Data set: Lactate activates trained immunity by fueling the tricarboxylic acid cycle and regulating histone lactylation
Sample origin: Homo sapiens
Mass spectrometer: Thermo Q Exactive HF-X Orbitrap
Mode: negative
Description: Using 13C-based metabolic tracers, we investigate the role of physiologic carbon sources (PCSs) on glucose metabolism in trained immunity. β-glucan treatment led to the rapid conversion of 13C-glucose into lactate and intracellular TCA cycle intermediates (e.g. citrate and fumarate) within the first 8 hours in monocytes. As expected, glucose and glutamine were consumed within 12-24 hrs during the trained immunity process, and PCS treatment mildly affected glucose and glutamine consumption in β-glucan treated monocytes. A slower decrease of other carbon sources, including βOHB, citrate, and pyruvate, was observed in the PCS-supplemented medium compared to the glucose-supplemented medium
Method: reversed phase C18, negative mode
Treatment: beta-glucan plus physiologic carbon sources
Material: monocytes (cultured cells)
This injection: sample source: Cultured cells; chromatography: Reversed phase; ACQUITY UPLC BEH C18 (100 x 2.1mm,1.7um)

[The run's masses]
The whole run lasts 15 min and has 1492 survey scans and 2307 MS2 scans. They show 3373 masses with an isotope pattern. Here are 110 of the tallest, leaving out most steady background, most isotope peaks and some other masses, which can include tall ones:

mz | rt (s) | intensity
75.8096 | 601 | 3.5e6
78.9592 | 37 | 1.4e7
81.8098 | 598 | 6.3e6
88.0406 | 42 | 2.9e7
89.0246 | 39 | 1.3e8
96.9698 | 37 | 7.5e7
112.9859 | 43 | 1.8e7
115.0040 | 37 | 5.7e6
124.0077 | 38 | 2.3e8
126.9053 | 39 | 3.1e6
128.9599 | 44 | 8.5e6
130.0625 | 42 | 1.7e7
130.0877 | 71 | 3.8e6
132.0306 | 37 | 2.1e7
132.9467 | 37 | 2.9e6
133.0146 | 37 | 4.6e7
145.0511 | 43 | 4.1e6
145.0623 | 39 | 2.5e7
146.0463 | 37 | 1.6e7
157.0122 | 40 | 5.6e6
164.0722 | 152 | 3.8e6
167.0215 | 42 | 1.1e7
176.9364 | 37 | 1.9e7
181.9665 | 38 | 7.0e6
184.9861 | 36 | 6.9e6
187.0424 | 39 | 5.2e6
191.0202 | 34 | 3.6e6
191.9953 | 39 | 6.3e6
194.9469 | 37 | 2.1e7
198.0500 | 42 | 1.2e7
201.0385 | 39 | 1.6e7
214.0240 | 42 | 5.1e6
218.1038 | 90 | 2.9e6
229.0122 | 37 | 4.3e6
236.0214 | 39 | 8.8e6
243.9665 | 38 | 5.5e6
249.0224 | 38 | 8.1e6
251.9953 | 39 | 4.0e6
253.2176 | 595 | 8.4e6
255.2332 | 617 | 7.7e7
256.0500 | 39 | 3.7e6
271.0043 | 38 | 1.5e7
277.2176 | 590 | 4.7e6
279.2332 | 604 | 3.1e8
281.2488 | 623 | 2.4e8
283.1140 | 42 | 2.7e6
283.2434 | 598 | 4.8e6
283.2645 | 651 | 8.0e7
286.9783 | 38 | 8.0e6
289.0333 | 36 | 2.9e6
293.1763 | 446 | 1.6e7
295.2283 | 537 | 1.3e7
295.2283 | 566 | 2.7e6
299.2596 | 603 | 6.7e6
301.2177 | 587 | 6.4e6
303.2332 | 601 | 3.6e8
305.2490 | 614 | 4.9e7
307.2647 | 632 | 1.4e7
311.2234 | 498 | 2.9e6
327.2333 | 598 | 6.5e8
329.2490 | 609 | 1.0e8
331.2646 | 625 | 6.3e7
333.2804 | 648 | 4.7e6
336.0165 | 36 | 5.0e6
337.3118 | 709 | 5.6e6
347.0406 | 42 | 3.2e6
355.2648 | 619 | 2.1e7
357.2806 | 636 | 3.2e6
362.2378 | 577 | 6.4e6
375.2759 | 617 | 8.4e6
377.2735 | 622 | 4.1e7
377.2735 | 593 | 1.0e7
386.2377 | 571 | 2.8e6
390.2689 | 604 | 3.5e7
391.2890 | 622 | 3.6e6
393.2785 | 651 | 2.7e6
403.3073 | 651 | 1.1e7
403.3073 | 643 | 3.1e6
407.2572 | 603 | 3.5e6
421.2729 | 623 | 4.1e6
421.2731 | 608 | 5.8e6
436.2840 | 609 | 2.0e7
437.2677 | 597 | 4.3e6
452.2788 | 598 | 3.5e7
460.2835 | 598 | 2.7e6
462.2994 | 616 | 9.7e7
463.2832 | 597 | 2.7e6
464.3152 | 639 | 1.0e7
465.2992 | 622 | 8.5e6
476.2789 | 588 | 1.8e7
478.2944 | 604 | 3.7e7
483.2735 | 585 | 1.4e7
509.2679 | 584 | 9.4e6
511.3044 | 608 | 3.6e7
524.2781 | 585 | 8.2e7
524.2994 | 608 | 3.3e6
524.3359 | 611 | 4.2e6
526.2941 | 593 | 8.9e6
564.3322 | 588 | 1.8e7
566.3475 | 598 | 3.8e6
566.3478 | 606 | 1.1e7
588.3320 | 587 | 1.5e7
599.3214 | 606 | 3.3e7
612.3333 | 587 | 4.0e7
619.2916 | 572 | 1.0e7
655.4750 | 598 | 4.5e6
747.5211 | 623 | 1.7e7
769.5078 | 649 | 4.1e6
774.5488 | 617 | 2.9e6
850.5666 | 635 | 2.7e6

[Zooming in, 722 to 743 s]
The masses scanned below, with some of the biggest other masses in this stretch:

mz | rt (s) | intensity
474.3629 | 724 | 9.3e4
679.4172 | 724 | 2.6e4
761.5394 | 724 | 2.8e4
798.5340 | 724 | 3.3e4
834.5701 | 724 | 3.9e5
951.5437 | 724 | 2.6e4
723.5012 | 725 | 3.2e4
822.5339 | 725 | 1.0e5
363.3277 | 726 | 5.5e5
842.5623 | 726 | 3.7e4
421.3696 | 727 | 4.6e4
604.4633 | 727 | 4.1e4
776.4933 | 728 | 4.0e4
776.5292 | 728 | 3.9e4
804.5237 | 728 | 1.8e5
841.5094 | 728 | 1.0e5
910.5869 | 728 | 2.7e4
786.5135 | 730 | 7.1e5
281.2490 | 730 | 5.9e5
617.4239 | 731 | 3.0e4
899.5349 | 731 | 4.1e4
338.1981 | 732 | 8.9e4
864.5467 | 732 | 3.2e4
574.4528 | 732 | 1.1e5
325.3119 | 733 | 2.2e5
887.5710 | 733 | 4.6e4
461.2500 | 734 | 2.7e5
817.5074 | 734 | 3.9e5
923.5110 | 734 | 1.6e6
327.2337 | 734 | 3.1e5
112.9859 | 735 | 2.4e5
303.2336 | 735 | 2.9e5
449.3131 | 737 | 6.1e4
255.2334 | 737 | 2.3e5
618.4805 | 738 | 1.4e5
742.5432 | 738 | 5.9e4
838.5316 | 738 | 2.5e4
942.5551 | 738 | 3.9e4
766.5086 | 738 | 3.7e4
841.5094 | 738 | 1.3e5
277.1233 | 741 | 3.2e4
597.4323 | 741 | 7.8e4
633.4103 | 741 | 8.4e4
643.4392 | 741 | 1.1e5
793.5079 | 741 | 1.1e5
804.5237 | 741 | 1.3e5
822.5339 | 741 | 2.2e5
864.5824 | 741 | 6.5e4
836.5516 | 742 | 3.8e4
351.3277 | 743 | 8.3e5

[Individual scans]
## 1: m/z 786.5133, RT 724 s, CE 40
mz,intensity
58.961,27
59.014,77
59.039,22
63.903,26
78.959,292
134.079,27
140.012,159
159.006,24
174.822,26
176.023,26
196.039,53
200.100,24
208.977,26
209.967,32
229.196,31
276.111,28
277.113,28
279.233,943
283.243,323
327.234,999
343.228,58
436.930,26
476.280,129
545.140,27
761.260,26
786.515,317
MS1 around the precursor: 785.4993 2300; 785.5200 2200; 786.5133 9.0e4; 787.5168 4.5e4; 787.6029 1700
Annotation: PE 18:2_22:6, C45H74NO8P, [M-H]-; phosphatidylethanolamine by its class-specific fragments.
Peak assignments: 59.014: C2H3O2- | 78.959: O3P- | 140.012: C2H7NO4P- | 196.039: C5H11NO5P- | 279.233: C18H31O2- | 283.243: C21H31- | 786.515: C45H73NO8P- precursor

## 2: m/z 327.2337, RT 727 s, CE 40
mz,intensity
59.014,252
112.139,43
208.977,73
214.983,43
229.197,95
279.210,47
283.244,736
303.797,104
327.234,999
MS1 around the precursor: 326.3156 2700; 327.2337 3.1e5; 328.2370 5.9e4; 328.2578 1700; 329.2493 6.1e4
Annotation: Lipid FA 22:6 (C22H32O2, [M-H]-); chains and positions are not fixed. Confidence 0.93.
Peak assignments: 59.014: C2H3O2- | 229.197: C17H25- | 283.244: C21H31- | 327.234: C22H31O2- precursor

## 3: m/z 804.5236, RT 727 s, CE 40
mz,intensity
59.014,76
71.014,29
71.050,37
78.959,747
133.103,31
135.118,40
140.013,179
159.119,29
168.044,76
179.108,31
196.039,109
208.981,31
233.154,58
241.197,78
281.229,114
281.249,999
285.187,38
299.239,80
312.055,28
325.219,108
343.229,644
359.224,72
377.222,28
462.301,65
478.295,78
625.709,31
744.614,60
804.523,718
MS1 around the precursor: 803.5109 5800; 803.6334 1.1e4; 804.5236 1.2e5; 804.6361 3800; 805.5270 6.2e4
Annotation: Lipid PE 40:7;O (C45H76NO9P, [M-H]-); chains and positions are not fixed. Confidence 0.90.
Peak assignments: 59.014: C2H3O2- | 78.959: O3P- | 140.013: C2H7NO4P- | 168.044: C4H11NO4P- | 196.039: C5H11NO5P- | 233.154: C15H21O2- | 241.197: C18H25- | 281.229: C21H29- | 281.249: C18H33O2- | 299.239: C21H31O- | 804.523: C45H75NO9P- precursor

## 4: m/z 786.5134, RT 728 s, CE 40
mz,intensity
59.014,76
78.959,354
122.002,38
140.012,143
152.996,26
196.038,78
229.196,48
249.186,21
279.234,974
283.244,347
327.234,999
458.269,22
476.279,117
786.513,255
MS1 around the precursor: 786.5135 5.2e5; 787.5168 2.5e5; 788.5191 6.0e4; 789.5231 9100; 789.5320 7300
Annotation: [M-H]- of PE 18:2_22:6, C45H74NO8P (rule-based lipid annotation).
Peak assignments: 59.014: C2H3O2- | 78.959: O3P- | 140.012: C2H7NO4P- | 196.038: C5H11NO5P- | 229.196: C17H25- | 279.234: C18H31O2- | 283.244: C21H31- | 786.513: C45H73NO8P- precursor

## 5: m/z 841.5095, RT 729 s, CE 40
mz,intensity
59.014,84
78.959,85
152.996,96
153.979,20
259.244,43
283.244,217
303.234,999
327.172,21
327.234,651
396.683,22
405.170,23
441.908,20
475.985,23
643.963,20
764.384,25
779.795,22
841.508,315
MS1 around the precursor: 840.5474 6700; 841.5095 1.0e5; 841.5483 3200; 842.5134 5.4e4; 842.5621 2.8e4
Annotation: PG 20:4_22:6, C48H75O10P, [M-H]-; phosphatidylglycerol (or its isomer BMP) by its class-specific fragments.
Peak assignments: 59.014: C2H3O2- | 78.959: O3P- | 152.996: C3H6O5P- | 259.244: C19H31- | 283.244: C21H31- | 303.234: C20H31O2- | 841.508: C48H74O10P- precursor

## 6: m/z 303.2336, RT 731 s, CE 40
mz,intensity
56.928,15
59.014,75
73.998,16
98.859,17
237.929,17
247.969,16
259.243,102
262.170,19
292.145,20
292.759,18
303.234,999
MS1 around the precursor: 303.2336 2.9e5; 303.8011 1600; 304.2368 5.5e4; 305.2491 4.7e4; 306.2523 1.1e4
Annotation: Tentative composition C20H31O2-. May be an in-source fragment. Confidence 0.88.
Peak assignments: 59.014: C2H3O2- | 259.243: C19H31- | 303.234: C20H31O2- precursor

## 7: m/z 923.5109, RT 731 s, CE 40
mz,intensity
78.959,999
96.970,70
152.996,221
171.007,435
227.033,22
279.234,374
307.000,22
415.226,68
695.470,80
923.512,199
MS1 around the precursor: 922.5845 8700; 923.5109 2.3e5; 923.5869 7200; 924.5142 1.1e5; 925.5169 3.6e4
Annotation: Likely formula C45H82O15P2 ([M-H]-, ion C45H81O15P2-). Confidence 0.87.
Peak assignments: 78.959: O3P- | 96.970: H2O4P- | 152.996: C3H6O5P- | 171.007: C3H8O6P- | 279.234: C18H31O2- | 923.512: C45H81O15P2- precursor
Structure candidates for C45H82O15P2 [M-H]-, most likely first: CCCCCC=CCC=CCCCCCCCC(=O)OCC(COP(=O)(O)OCC(O)COP(=O)(O)OCC(O)CO)OC(=O)CCCCCCCC=CCC=CCCCCC (in silico) (20%) | CCCCCC=CCC=CCCCCCCCC(=O)OCC(O)COP(=O)(O)OCC(O)COP(=O)(O)OCC(O)COC(=O)CCCCCCCC=CCC=CCCCCC (9%) | other (71%)

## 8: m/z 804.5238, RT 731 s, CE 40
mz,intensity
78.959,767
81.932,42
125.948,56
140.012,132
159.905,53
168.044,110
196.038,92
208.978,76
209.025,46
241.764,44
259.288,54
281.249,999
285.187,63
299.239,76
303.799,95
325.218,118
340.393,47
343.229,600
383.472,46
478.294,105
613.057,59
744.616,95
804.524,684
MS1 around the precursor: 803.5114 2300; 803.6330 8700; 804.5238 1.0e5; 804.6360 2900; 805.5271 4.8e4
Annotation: Likely the lipid PE 40:7;O (C45H76NO9P, [M-H]-). Confidence 0.89.
Peak assignments: 78.959: O3P- | 140.012: C2H7NO4P- | 168.044: C4H11NO4P- | 196.038: C5H11NO5P- | 281.249: C18H33O2- | 299.239: C21H31O- | 340.393: C23H50N- | 804.524: C45H75NO9P- precursor

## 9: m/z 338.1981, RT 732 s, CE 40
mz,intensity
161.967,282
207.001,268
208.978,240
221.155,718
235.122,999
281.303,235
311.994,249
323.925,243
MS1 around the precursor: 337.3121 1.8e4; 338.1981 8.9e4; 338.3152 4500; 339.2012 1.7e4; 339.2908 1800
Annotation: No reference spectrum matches. Ranked ion formulas (unconfirmed): C18H28NO5-, score 0.24.

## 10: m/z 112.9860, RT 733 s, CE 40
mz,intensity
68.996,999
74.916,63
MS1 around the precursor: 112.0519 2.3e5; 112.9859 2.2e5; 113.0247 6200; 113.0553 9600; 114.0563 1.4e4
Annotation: Likely Trifluoroacetic acid, O=C(O)C(F)(F)F (C2HF3O2, [M-H]-). A better scan would help confirm this. Confidence 0.77.
Peak assignments: 68.996: CF3-
Structure candidates for C2HF3O2 [M-H]-, most likely first: Trifluoroacetic acid, O=C(O)C(F)(F)F (77%) | other (23%)

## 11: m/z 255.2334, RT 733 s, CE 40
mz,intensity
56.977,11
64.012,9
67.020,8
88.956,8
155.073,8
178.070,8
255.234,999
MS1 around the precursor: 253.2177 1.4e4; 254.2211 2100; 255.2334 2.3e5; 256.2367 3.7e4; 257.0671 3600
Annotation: Tentative composition C16H31O2-. May be an in-source fragment.

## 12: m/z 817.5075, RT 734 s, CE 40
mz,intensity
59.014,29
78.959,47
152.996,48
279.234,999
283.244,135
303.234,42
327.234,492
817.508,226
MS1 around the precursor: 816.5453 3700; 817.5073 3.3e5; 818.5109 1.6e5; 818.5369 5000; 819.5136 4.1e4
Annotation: Fragments are those of a phosphatidylglycerol (or its isomer BMP). Mass fits PG 18:2_22:6, C46H75O10P, as [M-H]-.
Peak assignments: 78.959: O3P- | 152.996: C3H6O5P- | 279.234: C18H31O2- | 283.244: C21H31- | 303.234: C20H31O2- | 817.508: C46H74O10P- precursor

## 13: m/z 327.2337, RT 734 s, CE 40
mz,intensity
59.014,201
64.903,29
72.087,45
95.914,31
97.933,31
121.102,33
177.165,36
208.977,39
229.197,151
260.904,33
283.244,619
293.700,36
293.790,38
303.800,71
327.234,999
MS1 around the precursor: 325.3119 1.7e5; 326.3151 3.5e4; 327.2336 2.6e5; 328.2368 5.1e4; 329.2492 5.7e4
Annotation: Lipid FA 22:6 (C22H32O2, [M-H]-); chains and positions are not fixed. Confidence 0.92.
Peak assignments: 59.014: C2H3O2- | 121.102: C9H13- | 177.165: C13H21- | 229.197: C17H25- | 283.244: C21H31- | 327.234: C22H31O2- precursor

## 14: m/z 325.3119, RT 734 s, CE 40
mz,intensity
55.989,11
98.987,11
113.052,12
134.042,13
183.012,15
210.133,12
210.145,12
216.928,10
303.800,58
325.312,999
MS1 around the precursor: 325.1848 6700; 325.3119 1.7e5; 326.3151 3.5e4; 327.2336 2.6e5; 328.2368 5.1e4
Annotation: Tentative composition C21H41O2-.

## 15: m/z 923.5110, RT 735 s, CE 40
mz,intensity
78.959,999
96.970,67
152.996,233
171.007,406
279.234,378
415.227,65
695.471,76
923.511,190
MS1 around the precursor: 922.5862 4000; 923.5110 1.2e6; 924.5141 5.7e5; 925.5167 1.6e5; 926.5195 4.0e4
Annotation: Likely formula C45H82O15P2 ([M-H]-, ion C45H81O15P2-). Confidence 0.87. Likely class: Glycerophospholipids.
Peak assignments: 78.959: O3P- | 96.970: H2O4P- | 152.996: C3H6O5P- | 171.007: C3H8O6P- | 279.234: C18H31O2- | 923.511: C45H81O15P2- precursor
Structure candidates for C45H82O15P2 [M-H]-, most likely first: CCCCCC=CCC=CCCCCCCCC(=O)OCC(COP(=O)(O)OCC(O)COP(=O)(O)OCC(O)CO)OC(=O)CCCCCCCC=CCC=CCCCCC (in silico) (20%) | CCCCCC=CCC=CCCCCCCCC(=O)OCC(O)COP(=O)(O)OCC(O)COP(=O)(O)OCC(O)COC(=O)CCCCCCCC=CCC=CCCCCC (9%) | other (71%)

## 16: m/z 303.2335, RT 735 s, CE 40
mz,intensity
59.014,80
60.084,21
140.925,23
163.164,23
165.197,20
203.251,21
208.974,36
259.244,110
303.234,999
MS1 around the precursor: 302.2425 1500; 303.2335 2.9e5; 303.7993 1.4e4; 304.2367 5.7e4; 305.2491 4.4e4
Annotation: Tentative composition C20H31O2-. May be an in-source fragment. Confidence 0.90.
Peak assignments: 59.014: C2H3O2- | 259.244: C19H31- | 303.234: C20H31O2- precursor

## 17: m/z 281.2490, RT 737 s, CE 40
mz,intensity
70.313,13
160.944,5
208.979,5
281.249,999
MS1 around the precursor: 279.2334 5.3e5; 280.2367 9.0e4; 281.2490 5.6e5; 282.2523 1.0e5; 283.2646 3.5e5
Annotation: Tentative composition C18H33O2-. May be an in-source fragment.

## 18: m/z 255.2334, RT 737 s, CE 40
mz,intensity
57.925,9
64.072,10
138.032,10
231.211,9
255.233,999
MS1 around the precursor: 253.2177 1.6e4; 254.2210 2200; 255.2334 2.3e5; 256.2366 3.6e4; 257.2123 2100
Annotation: Tentative composition C16H31O2-. May be an in-source fragment.

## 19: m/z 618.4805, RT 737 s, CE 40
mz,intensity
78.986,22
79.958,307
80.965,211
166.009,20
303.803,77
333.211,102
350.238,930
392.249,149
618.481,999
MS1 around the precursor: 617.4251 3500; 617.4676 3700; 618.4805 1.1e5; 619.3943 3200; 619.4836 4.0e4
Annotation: Likely formula C34H69NO6S ([M-H]-, ion C34H68NO6S-). Confidence 0.93.
Peak assignments: 80.965: HO3S- | 350.238: C17H36NO4S- | 392.249: C19H38NO5S- | 618.481: C34H68NO6S- precursor
Structure candidates for C34H69NO6S [M-H]-, most likely first: Sulfobacin A, CC(C)CCCCCCCCCCCC(O)CC(=O)NC(CS(=O)(=O)O)C(O)CCCCCCCCCCCC(C)C (39%) | other (61%)

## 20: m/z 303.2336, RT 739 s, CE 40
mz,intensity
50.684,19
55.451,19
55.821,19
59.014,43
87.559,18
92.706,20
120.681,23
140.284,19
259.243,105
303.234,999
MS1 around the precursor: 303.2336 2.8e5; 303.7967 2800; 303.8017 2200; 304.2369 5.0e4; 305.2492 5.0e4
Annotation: Likely formula C20H32O2 ([M-H]-, ion C20H31O2-). A better scan would help confirm this. Confidence 0.88.
Peak assignments: 59.014: C2H3O2- | 259.243: C19H31- | 303.234: C20H31O2- precursor

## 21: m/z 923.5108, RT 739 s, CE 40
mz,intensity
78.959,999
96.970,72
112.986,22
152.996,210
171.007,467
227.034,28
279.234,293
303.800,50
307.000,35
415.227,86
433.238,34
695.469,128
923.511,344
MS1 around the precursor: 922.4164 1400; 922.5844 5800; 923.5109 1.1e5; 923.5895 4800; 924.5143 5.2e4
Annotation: Likely formula C45H82O15P2 ([M-H]-, ion C45H81O15P2-). Confidence 0.87. Likely class: Glycerophospholipids.
Peak assignments: 78.959: O3P- | 96.970: H2O4P- | 152.996: C3H6O5P- | 171.007: C3H8O6P- | 279.234: C18H31O2- | 923.511: C45H81O15P2- precursor
Structure candidates for C45H82O15P2 [M-H]-, most likely first: CCCCCC=CCC=CCCCCCCCC(=O)OCC(COP(=O)(O)OCC(O)COP(=O)(O)OCC(O)CO)OC(=O)CCCCCCCC=CCC=CCCCCC (in silico) (20%) | CCCCCC=CCC=CCCCCCCCC(=O)OCC(O)COP(=O)(O)OCC(O)COP(=O)(O)OCC(O)COC(=O)CCCCCCCC=CCC=CCCCCC (9%) | other (71%)

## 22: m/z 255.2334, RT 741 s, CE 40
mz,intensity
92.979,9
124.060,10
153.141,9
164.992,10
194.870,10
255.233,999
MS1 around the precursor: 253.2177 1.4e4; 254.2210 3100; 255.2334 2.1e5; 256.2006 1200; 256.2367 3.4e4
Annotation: Tentative composition C16H31O2-. May be an in-source fragment.

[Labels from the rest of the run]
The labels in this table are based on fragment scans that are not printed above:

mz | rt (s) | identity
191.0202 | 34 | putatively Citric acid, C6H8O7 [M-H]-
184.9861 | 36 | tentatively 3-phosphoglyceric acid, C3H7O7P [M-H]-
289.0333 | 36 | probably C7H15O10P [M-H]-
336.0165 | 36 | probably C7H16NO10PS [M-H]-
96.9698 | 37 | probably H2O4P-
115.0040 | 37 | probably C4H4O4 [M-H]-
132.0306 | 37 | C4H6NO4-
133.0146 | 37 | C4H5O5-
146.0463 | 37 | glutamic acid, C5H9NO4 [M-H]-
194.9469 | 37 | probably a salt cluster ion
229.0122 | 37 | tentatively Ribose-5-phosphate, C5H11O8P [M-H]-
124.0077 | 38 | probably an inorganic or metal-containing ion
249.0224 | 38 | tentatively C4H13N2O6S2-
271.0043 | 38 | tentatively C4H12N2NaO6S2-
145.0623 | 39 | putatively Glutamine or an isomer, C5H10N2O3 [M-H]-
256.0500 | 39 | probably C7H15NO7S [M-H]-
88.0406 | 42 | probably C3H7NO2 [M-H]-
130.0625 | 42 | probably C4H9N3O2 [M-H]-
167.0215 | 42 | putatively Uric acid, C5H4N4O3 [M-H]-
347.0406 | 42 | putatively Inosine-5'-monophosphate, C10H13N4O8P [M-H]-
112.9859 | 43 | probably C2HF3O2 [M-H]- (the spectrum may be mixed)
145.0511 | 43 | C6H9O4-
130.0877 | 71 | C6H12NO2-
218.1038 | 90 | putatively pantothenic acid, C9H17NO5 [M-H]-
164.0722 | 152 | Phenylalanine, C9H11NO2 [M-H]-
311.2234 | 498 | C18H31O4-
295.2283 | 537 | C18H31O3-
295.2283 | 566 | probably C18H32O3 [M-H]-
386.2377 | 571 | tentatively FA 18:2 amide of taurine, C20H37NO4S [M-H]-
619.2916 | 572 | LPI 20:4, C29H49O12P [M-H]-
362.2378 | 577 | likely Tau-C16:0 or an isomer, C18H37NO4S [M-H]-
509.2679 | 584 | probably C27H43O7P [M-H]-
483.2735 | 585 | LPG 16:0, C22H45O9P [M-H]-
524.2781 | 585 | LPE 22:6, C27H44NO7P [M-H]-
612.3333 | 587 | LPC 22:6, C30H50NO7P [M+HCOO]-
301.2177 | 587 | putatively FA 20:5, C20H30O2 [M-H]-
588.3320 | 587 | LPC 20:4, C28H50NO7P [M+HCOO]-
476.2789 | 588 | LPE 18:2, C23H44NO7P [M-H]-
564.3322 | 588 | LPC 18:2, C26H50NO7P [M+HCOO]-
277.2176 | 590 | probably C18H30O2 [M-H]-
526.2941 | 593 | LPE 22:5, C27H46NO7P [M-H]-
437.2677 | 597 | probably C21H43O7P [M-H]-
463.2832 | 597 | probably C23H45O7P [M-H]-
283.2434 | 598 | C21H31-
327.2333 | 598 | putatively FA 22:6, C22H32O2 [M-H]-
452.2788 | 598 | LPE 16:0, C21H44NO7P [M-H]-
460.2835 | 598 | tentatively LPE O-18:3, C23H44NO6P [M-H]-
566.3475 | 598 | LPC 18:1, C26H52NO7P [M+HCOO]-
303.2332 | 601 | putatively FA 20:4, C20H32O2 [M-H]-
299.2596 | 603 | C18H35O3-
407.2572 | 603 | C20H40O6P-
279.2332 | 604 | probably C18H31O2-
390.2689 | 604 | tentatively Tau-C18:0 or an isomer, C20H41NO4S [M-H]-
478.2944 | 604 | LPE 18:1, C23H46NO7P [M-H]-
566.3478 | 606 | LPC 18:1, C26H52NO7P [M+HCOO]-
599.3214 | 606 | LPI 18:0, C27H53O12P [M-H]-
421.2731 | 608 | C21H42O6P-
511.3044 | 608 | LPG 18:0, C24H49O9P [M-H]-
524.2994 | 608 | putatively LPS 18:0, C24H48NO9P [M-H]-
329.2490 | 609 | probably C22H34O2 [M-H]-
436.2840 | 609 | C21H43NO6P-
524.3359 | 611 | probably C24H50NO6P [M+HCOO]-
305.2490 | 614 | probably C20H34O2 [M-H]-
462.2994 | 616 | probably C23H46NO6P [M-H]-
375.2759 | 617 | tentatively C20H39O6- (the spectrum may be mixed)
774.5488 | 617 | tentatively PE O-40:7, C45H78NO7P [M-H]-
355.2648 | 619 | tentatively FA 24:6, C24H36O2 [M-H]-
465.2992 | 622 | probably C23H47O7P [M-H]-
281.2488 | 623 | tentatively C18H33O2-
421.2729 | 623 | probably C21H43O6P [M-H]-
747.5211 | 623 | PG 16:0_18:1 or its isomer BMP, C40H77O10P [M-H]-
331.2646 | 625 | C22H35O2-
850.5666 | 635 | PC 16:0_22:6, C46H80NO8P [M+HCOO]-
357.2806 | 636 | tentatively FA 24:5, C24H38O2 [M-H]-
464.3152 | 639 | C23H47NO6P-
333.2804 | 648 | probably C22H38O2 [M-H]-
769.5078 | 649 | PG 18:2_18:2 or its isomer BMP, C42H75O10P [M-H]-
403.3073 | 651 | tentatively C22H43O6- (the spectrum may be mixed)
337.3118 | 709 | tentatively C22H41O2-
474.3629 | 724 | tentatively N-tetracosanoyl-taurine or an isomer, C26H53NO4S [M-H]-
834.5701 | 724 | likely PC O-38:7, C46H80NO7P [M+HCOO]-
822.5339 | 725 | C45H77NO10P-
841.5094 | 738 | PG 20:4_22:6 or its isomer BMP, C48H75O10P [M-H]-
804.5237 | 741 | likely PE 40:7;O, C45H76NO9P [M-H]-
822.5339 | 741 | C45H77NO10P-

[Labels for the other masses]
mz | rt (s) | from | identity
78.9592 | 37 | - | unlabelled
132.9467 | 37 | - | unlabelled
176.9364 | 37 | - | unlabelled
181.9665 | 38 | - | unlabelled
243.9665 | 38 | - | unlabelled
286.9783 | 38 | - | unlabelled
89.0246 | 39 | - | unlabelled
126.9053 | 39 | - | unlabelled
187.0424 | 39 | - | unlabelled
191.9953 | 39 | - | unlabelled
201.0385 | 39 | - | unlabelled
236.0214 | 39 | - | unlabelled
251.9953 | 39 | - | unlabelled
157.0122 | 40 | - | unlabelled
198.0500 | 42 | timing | probably [M-H+HCOONa]- of the molecule that gives 130.0625 (C4H9N3O2)
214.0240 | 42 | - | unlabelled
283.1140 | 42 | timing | probably [2M+Na-2H]- of the molecule that gives 130.0625 (C4H9N3O2)
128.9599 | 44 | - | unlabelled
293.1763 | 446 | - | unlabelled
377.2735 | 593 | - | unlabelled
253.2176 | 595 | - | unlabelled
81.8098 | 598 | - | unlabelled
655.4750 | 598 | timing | probably [2M-H]- of the molecule that gives 327.2333 (putatively FA 22:6)
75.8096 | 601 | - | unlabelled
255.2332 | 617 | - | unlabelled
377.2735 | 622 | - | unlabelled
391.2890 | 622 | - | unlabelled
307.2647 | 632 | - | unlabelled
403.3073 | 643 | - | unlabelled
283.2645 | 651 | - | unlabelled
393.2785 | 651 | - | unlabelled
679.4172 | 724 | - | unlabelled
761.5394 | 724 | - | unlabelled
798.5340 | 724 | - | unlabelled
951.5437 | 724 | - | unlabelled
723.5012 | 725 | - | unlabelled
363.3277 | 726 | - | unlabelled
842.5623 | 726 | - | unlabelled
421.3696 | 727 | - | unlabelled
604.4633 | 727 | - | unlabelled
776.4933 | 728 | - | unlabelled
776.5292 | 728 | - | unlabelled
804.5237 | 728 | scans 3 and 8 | PE 40:7;O, C45H76NO9P [M-H]-
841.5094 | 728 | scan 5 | PG 20:4_22:6 or its isomer BMP, C48H75O10P [M-H]-
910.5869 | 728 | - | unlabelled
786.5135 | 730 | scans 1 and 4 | PE 18:2_22:6, C45H74NO8P [M-H]-
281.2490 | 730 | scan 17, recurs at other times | tentatively C18H33O2- (perhaps background, or a peak's tail)
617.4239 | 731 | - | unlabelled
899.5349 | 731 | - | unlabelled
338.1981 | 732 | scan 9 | unlabelled
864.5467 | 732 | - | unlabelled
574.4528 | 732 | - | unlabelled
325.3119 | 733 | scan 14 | tentatively C21H41O2-
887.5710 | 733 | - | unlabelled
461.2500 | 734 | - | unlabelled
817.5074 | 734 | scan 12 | PG 18:2_22:6 or its isomer BMP, C46H75O10P [M-H]-
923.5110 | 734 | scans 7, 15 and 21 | probably C45H82O15P2 [M-H]-
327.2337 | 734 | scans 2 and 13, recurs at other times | FA 22:6, C22H32O2 [M-H]- (perhaps background, or a peak's tail)
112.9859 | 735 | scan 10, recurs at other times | likely Trifluoroacetic acid, C2HF3O2 [M-H]-, usually a lab contaminant (perhaps background, or a peak's tail)
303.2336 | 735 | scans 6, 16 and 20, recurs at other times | probably C20H32O2 [M-H]- (perhaps background, or a peak's tail)
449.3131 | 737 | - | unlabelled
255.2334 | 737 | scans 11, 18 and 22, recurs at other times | tentatively C16H31O2- (perhaps background, or a peak's tail)
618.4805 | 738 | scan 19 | probably C34H69NO6S [M-H]-
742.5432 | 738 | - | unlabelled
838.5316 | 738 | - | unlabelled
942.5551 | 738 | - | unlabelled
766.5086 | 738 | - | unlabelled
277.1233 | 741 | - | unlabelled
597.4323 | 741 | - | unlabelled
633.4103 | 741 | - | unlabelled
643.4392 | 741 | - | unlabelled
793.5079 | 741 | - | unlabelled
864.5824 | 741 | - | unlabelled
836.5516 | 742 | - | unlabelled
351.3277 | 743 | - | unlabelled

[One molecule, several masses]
- At 42 s, 3 masses probably come from one molecule, C4H9N3O2: 130.0625 [M-H]-, 198.0500 [M-H+HCOONa]- and 283.1140 [2M+Na-2H]-.
- At 598 s, 2 masses probably come from one molecule, putatively FA 22:6 (C22H32O2): 327.2333 [M-H]- and 655.4750 [2M-H]-.